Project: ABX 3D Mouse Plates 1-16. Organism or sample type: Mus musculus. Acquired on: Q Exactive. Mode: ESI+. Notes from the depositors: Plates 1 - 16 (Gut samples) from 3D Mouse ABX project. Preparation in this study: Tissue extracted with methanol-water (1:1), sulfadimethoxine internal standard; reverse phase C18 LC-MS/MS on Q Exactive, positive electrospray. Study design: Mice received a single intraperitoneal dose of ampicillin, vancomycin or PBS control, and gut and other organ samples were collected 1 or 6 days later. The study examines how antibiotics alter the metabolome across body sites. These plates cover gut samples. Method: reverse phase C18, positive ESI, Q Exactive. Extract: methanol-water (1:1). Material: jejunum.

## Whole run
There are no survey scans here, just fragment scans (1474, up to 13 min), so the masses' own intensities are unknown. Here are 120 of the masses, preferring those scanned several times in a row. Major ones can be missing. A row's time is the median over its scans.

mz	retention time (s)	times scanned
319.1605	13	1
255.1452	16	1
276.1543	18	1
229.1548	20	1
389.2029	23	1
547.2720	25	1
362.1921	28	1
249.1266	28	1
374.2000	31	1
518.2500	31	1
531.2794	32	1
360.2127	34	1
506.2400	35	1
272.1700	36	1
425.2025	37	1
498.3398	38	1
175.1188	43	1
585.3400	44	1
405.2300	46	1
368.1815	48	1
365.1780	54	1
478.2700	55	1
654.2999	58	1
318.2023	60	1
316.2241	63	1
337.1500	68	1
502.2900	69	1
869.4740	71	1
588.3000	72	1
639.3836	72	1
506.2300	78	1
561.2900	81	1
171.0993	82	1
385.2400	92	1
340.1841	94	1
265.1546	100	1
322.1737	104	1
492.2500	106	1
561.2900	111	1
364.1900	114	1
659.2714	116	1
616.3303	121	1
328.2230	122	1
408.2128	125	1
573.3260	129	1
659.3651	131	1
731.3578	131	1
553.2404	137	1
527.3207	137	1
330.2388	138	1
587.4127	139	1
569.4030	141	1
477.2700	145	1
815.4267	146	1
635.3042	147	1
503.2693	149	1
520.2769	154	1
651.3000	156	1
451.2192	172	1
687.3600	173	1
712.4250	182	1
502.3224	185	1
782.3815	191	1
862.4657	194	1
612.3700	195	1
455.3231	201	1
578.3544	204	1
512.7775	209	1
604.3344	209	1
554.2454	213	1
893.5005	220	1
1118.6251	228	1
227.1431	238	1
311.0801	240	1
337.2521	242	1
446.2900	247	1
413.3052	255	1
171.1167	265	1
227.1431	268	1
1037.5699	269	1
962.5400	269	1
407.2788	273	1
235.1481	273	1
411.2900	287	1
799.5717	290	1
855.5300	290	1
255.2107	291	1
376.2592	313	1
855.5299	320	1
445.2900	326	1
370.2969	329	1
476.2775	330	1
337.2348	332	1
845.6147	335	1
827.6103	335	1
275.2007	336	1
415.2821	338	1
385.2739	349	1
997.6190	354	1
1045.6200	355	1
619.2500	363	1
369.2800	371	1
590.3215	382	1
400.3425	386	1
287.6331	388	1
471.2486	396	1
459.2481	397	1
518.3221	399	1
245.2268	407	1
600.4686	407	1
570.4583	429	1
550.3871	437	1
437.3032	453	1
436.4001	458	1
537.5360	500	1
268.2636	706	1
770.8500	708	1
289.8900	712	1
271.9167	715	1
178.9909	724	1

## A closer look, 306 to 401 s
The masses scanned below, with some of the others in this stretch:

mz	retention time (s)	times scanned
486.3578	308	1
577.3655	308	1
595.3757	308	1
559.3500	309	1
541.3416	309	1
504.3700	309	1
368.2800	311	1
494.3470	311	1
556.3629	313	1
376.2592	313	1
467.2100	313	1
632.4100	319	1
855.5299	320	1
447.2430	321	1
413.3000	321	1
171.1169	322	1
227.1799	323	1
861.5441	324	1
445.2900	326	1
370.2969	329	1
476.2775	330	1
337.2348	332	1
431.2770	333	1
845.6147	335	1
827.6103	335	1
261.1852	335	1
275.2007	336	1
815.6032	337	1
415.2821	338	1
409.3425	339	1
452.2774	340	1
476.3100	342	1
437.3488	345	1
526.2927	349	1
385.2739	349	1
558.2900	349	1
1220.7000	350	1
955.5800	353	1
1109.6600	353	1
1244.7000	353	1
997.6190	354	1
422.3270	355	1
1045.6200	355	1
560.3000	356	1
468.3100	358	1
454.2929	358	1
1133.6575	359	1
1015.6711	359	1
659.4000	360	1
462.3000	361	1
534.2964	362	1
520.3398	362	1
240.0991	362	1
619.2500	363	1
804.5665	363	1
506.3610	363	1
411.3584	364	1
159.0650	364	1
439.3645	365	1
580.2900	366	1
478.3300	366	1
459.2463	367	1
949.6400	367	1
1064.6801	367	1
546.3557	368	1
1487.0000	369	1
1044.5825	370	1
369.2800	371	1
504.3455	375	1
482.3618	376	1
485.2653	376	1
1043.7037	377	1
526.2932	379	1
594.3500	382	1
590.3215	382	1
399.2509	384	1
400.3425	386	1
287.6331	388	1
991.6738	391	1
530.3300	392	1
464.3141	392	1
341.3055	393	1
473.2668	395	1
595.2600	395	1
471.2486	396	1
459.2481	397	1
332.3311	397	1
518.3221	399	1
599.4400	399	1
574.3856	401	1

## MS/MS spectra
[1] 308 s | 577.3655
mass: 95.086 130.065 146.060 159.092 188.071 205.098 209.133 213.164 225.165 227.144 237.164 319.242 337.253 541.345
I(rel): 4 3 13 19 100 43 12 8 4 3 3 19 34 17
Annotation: Ion formula C35H49N2O5+; adduct and structure open.
Peak assignments:
146.060 = C9H8NO+
159.092 = C10H11N2+
188.071 = C11H10NO2+
205.098 = C11H13N2O2+
209.133 = C16H17+
213.164 = C16H21+
319.242 = C24H31+
337.253 = C24H33O+
541.345 = C35H45N2O3+ (2 H2O lost)

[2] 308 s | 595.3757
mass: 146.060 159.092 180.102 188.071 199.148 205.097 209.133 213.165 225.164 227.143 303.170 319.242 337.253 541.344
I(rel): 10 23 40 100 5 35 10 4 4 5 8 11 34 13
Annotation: Tentative: Trp-CA (C35H50N2O6, [M+H]+), CC(CCC(=O)NC(Cc1c[nH]c2ccccc12)C(=O)O)C1CCC2C3C(O)CC4CC(O)CCC4(C)C3CC(O)C12C, or a close isomer. Alternative with the same formula: Trp-bMCA (CC(CCC(=O)NC(Cc1c[nH]c2ccccc12)C(=O)O)C1CCC2C3C(O)C(O)C4CC(O)CCC4(C)C3CCC12C).
Peak assignments:
146.060 = C9H8NO+
159.092 = C10H11N2+
188.071 = C11H10NO2+
199.148 = C15H19+
205.097 = C11H13N2O2+
209.133 = C16H17+
213.165 = C16H21+
225.164 = C17H21+
227.143 = C16H19O+
319.242 = C24H31+
337.253 = C24H33O+
541.344 = C35H45N2O3+ (3 H2O lost)

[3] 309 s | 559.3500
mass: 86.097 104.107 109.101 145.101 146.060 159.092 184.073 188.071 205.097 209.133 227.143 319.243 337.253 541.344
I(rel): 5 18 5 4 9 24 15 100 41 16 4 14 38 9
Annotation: Best ion formula, uncertain: C28H52N2O7P+. This ion alone may not settle the call.
Peak assignments:
86.097 = C5H12N+
104.107 = C5H14NO+
109.101 = C8H13+
145.101 = C11H13+
146.060 = C9H8NO+
159.092 = C10H11N2+
184.073 = C5H15NO4P+
188.071 = C11H10NO2+
205.097 = C11H13N2O2+
209.133 = C16H17+
227.143 = C16H19O+

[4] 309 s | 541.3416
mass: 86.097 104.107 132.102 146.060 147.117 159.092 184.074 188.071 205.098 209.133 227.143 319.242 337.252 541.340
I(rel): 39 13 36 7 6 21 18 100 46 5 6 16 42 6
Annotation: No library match. Formula candidates: C27H49N4O5S+ 0.22. Fragments with one fitting formula: 159.092 C10H11N2+, 147.117 C11H15+, 132.102 C6H14NO2+, 104.107 C5H14NO+, 86.097 C5H12N+.

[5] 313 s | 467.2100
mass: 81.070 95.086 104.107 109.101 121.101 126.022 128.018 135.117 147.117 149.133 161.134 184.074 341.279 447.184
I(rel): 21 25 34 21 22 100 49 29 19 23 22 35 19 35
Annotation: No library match. No formula scored well. Fragments with one fitting formula: 149.133 C11H17+, 147.117 C11H15+, 135.117 C10H15+, 121.101 C9H13+, 109.101 C8H13+, 104.107 C5H14NO+, 95.086 C7H11+, 81.070 C6H9+.

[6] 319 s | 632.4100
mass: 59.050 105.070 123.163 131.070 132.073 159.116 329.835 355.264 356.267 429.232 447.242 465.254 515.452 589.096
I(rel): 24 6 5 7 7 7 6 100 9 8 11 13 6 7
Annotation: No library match. No formula scored well. Fragments with one fitting formula: 159.116 C12H15+, 105.070 C8H9+, 59.050 C3H7O+.

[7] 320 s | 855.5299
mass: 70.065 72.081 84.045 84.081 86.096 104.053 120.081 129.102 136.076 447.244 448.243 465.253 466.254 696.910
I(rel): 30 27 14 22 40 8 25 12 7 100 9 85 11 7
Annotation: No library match. No formula scored well. Fragments with one fitting formula: 136.076 C8H10NO+, 120.081 C8H10N+, 86.096 C5H12N+, 84.081 C5H10N+, 84.045 C4H6NO+, 72.081 C4H10N+, 70.065 C4H8N+.

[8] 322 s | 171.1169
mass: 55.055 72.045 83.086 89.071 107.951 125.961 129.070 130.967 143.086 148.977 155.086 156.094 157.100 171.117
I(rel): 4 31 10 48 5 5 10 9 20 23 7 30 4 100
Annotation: Ion formula C13H15+; adduct and structure open. May be an in-source fragment.

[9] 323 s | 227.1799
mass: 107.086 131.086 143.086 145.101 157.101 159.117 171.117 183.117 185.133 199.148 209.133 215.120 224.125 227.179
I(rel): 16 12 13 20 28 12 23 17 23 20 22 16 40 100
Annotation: Best ion formula, uncertain: C17H23+.
Peak assignments:
107.086 = C8H11+
131.086 = C10H11+ (C7H12 lost)
143.086 = C11H11+ (C6H12 lost)
145.101 = C11H13+ (C6H10 lost)
157.101 = C12H13+ (C5H10 lost)
159.117 = C12H15+ (C5H8 lost)
171.117 = C13H15+ (C4H8 lost)
183.117 = C14H15+ (C3H8 lost)
185.133 = C14H17+ (C3H6 lost)
199.148 = C15H19+ (C2H4 lost)
227.179 = precursor

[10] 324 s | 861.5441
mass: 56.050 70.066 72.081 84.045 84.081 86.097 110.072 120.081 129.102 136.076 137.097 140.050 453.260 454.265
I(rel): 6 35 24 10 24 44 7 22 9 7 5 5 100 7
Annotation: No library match. No formula scored well. Fragments with one fitting formula: 136.076 C8H10NO+, 120.081 C8H10N+, 110.072 C5H8N3+, 86.097 C5H12N+, 84.081 C5H10N+, 84.045 C4H6NO+, 72.081 C4H10N+, 70.066 C4H8N+, 56.050 C3H6N+.

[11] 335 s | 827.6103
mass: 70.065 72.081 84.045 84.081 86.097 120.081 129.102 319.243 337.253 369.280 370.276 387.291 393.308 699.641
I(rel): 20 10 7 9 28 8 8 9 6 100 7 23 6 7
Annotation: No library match. No formula scored well. Fragments with one fitting formula: 120.081 C8H10N+, 86.097 C5H12N+, 84.081 C5H10N+, 84.045 C4H6NO+, 72.081 C4H10N+, 70.065 C4H8N+.

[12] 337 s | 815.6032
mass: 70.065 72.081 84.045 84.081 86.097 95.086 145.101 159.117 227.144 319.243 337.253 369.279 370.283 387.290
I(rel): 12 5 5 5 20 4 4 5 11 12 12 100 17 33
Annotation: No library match. No formula scored well. Fragments with one fitting formula: 86.097 C5H12N+, 72.081 C4H10N+, 70.065 C4H8N+.

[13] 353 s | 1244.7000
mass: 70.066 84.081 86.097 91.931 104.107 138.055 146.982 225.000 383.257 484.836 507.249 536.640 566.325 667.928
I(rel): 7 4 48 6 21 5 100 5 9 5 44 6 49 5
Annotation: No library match. No formula scored well. Fragments with one fitting formula: 138.055 C7H8NO2+, 104.107 C5H14NO+, 86.097 C5H12N+, 70.066 C4H8N+.

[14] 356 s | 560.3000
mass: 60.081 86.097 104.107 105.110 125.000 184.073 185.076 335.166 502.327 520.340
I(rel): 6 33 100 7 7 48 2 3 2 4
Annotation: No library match. Formula candidates: C26H46N3O8S+ 0.20; C27H47NO9P+ 0.08. Fragments with one fitting formula: 104.107 C5H14NO+, 86.097 C5H12N+, 60.081 C3H10N+.

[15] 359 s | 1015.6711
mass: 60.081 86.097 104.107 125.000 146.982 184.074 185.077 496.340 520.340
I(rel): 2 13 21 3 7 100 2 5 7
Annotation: A weak lead: LPC 17:1 or its isomer PC O-17:1, C25H50NO7P, [2M+H]+. This ion alone may not settle the call.
Peak assignments:
86.097 = C5H12N+
104.107 = C5H14NO+
184.074 = C5H15NO4P+
496.340 = C24H51NO7P+

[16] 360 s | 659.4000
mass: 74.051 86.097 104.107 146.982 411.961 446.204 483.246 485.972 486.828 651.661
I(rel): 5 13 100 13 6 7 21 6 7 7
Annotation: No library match. No formula scored well. Fragments with one fitting formula: 104.107 C5H14NO+, 86.097 C5H12N+.

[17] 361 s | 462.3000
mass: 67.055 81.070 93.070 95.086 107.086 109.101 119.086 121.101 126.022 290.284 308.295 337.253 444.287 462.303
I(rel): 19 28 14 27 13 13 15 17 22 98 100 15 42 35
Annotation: Probably LPE O-18:3, C23H44NO6P, as [M+H]+.
Peak assignments:
67.055 = C5H7+
81.070 = C6H9+
93.070 = C7H9+
95.086 = C7H11+
107.086 = C8H11+
109.101 = C8H13+
119.086 = C9H11+
121.101 = C9H13+
290.284 = C20H36N+
308.295 = C20H38NO+
444.287 = C23H43NO5P+ (H2O lost)
462.303 = precursor

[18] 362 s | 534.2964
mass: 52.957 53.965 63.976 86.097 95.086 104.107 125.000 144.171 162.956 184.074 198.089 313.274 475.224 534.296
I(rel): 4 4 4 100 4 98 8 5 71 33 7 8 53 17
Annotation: Probably LPC 16:0 or its isomer PC O-16:0, C24H50NO7P, as [M+K]+.
Peak assignments:
86.097 = C5H12N+
95.086 = C7H11+
104.107 = C5H14NO+
162.956 = C2H5KO4P+
313.274 = C19H37O3+
475.224 = C21H41KO7P+ (C3H9N lost)
534.296 = precursor

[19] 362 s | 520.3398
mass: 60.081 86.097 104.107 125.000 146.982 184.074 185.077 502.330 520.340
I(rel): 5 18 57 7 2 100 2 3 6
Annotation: Ion C26H51NO7P+, likely [M+H]+ of C26H50NO7P; structure open. Likely class: Glycerophospholipids.
Peak assignments:
60.081 = C3H10N+
86.097 = C5H12N+
104.107 = C5H14NO+
125.000 = C2H6O4P+
184.074 = C5H15NO4P+
520.340 = precursor

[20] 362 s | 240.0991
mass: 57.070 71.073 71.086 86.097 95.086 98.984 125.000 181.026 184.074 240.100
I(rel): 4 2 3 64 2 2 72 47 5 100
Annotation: [M]+ of C8H19NO5P; a weak lead is C[N+](C)(C)CCOP(=O)(O)OCCC=O or something close to it. Likely class: Organic phosphoric acids and derivatives.
Peak assignments:
57.070 = C4H9+
71.086 = C5H11+
86.097 = C5H12N+
125.000 = C2H6O4P+
181.026 = C5H10O5P+ (C3H9N lost)
184.074 = C5H15NO4P+ (C3H4O lost)
240.100 = precursor

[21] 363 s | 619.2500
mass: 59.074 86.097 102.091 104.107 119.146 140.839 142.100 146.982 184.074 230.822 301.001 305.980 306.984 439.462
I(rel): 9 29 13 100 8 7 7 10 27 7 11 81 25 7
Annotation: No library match. No formula scored well. Fragments with one fitting formula: 104.107 C5H14NO+, 102.091 C5H12NO+, 86.097 C5H12N+.

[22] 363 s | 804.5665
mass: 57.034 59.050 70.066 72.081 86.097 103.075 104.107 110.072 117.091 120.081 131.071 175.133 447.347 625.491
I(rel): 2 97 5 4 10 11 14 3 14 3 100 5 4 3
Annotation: Best ion formula, uncertain: C39H82NO15+.
Peak assignments:
59.050 = C3H7O+
103.075 = C5H11O2+
117.091 = C6H13O2+
131.071 = C6H11O3+
175.133 = C9H19O3+
Candidates for C39H78O15 [M+NH4]+, with the chance of each:
CC(O)COC(C)COC(C)COC(C)COC(C)COC(C)COC(C)COC(C)COC(C)COC(C)COC(C)COC(C)COC(C)C(=O)O (in silico): 0.11
CC(O)COC(C)COC(C)COC(C)COC(C)COC(C)COC(C)COC(C)COC(C)COC(C)COC(C)COC(C)COCCC(=O)O: 0.06
not listed: 0.83

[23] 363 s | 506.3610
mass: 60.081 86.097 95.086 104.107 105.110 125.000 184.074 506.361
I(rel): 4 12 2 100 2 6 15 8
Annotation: Probably LPC O-18:2, C26H52NO6P, as [M+H]+.
Peak assignments:
60.081 = C3H10N+
86.097 = C5H12N+
104.107 = C5H14NO+
125.000 = C2H6O4P+
184.074 = C5H15NO4P+
506.361 = precursor

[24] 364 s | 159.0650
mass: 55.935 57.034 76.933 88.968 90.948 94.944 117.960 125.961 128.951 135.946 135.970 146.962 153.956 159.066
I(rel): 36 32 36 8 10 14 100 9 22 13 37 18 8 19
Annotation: Ion C7H11O4+, likely [M+H]+ of C7H10O4; structure open. Much of the strong signal is not assigned to this ion.

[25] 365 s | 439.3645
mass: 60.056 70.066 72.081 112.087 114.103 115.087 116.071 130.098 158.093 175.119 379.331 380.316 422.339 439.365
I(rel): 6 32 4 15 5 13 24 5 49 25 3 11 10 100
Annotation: A weak lead: FA 18:1 amide of arginine, C24H46N4O3, [M+H]+.
Peak assignments:
70.066 = C4H8N+
72.081 = C4H10N+
112.087 = C5H10N3+
114.103 = C5H12N3+
115.087 = C5H11N2O+
116.071 = C5H10NO2+
130.098 = C5H12N3O+
158.093 = C6H12N3O2+
175.119 = C6H15N4O2+
379.331 = C23H43N2O2+ (CH4N2O lost)
380.316 = C23H42NO3+ (CH5N3 lost)
422.339 = C24H44N3O3+ (NH3 lost)
439.365 = precursor

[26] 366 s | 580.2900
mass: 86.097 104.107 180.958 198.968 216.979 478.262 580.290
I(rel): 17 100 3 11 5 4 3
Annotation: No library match. No formula scored well. Fragments with one fitting formula: 104.107 C5H14NO+, 86.097 C5H12N+.

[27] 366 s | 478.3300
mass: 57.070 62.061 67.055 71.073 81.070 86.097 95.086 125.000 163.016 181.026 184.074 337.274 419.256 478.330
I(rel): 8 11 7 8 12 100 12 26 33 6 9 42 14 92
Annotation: Probably LPC 16:0, C24H50NO7P, as [M+H-H2O]+.
Peak assignments:
57.070 = C4H9+
62.061 = C2H8NO+
67.055 = C5H7+
81.070 = C6H9+
86.097 = C5H12N+
95.086 = C7H11+
125.000 = C2H6O4P+
163.016 = C5H8O4P+
181.026 = C5H10O5P+
184.074 = C5H15NO4P+
337.274 = C21H37O3+
419.256 = C21H40O6P+ (C3H9N lost)
478.330 = precursor

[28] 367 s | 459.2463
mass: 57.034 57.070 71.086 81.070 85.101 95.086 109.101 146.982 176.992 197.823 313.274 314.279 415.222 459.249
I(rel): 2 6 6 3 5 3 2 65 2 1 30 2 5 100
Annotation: Best ion formula, uncertain: C21H41NaO7P+. Likely class: Glycerophospholipids.
Peak assignments:
57.070 = C4H9+
71.086 = C5H11+
81.070 = C6H9+
85.101 = C6H13+
146.982 = C2H5NaO4P+
313.274 = C19H37O3+
415.222 = C19H37NaO6P+ (C2H4O lost)
459.249 = precursor
Candidates for C21H41O7P [M+Na]+, with the chance of each:
CCCCCCCCCCCCCCCC(=O)OCC(O)COP1(=O)OCCO1 (in silico): 0.12
not listed: 0.88

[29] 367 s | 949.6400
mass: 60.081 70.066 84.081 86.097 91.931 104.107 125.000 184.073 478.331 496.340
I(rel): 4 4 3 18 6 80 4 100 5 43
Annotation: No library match. No formula scored well. Fragments with one fitting formula: 104.107 C5H14NO+, 86.097 C5H12N+.

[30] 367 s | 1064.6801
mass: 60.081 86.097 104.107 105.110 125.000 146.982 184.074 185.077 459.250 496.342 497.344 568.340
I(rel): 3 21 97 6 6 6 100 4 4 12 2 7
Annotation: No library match. No formula scored well. Fragments with one fitting formula: 104.107 C5H14NO+, 86.097 C5H12N+.

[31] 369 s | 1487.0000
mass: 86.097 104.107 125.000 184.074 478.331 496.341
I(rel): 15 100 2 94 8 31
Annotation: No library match. No formula scored well. Fragments with one fitting formula: 104.107 C5H14NO+, 86.097 C5H12N+.

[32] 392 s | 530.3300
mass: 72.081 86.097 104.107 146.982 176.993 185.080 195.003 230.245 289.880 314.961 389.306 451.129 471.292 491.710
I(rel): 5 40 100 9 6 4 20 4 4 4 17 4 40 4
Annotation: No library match. No formula scored well. Fragments with one fitting formula: 104.107 C5H14NO+, 86.097 C5H12N+, 72.081 C4H10N+.

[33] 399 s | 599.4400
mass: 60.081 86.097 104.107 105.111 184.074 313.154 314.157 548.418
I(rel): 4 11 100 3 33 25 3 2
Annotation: Best ion formula, uncertain: C29H64N2O8P+.
Peak assignments:
86.097 = C5H12N+
104.107 = C5H14NO+
184.074 = C5H15NO4P+
Candidates for C29H60NO8P [M+NH4]+, with the chance of each:
CCCCCCCCCCCCCCCCOCC(COP(=O)([O-])OCC[N+](C)(C)C)OCCCCC(=O)O: 0.17
CCCCCCCCCCCCCCCCC(O)C(COP(=O)([O-])OCC[N+](C)(C)C)OCCCCC(=O)O: 0.07
CCCCCCCCCCCCCCCCCCCCC(=O)OCC(COP(=O)([O-])OCC[N+](C)(C)C)OO (in silico): 0.03
not listed: 0.73

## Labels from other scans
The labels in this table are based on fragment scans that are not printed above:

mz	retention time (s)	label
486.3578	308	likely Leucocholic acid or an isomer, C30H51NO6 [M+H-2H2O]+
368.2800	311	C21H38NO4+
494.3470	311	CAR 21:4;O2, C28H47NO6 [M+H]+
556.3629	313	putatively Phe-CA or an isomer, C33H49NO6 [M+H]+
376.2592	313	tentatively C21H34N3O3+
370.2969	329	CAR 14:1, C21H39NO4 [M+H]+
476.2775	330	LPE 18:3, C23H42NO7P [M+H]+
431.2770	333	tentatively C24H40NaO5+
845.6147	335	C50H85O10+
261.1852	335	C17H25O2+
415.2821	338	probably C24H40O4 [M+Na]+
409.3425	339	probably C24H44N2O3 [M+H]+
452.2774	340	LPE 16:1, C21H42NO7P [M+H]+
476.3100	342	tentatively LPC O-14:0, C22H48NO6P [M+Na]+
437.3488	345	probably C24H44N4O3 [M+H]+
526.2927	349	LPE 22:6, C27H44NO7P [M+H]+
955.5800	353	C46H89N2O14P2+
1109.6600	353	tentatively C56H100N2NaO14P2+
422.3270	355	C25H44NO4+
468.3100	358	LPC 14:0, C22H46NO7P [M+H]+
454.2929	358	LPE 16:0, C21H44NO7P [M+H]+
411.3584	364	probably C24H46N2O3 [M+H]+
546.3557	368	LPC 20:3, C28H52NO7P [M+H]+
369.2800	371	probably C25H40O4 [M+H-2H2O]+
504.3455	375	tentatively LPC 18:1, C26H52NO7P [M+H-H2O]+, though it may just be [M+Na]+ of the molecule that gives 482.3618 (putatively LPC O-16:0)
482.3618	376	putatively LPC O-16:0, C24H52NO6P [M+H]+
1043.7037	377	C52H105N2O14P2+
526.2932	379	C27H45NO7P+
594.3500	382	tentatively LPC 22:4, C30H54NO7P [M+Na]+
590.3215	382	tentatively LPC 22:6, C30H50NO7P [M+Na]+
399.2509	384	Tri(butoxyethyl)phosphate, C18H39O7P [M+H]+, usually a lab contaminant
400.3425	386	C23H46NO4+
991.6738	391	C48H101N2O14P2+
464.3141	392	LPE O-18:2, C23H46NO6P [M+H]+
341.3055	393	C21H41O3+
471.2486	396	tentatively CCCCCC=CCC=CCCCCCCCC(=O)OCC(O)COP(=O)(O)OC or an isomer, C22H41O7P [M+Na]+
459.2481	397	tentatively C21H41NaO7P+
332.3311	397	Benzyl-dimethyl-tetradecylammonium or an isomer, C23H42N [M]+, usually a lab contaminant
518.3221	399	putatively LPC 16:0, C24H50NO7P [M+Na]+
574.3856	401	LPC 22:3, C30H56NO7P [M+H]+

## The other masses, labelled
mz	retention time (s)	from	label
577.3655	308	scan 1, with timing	probably [M+H-H2O]+ of the molecule that gives 595.3757 (tentatively Trp-CA or an isomer)
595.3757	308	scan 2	tentatively Trp-CA or an isomer, C35H50N2O6 [M+H]+
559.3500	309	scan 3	tentatively C28H52N2O7P+
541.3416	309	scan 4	not assigned
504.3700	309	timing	probably [M+H-H2O]+ of the molecule that gives 486.3578 (likely Leucocholic acid or an isomer)
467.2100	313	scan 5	not assigned
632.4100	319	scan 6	not assigned
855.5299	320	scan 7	not assigned
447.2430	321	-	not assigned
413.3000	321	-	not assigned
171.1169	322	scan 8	probably C13H15+
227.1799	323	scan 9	tentatively C17H23+
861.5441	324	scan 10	not assigned
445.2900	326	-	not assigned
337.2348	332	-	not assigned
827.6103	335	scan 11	not assigned
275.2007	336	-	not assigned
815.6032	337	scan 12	not assigned
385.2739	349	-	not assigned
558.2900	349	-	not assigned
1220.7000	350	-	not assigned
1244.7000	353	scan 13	not assigned
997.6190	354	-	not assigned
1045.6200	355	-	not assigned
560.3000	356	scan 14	not assigned
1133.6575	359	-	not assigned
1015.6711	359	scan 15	tentatively LPC 17:1 or its isomer PC O-17:1, C25H50NO7P [2M+H]+
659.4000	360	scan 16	not assigned
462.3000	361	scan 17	likely LPE O-18:3, C23H44NO6P [M+H]+
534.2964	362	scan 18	likely LPC 16:0 or its isomer PC O-16:0, C24H50NO7P [M+K]+, often an added standard
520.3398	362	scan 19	probably C26H50NO7P [M+H]+
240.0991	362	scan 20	tentatively C[N+](C)(C)CCOP(=O)(O)OCCC=O or an isomer, C8H19NO5P [M]+
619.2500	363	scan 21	not assigned
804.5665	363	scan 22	tentatively C39H82NO15+
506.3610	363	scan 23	likely LPC O-18:2, C26H52NO6P [M+H]+
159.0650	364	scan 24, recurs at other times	probably C7H10O4 [M+H]+ (the spectrum may be mixed) (perhaps background, or a peak's tail)
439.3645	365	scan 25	tentatively FA 18:1 amide of arginine, C24H46N4O3 [M+H]+
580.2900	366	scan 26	not assigned
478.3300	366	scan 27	likely LPC 16:0, C24H50NO7P [M+H-H2O]+
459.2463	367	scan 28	tentatively C21H41NaO7P+
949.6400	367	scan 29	not assigned
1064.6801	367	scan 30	not assigned
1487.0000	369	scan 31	not assigned
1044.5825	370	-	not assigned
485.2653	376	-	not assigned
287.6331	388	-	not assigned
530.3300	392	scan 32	not assigned
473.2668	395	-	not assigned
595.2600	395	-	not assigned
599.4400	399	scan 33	tentatively C29H64N2O8P+

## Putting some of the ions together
- At 308 s, 2 masses probably come from one molecule, likely Leucocholic acid or an isomer (C30H51NO6): 486.3578 [M+H-2H2O]+ and 504.3700 [M+H-H2O]+.
- At 308 s, 2 masses probably come from one molecule, tentatively Trp-CA or an isomer (C35H50N2O6): 595.3757 [M+H]+ and 577.3655 [M+H-H2O]+.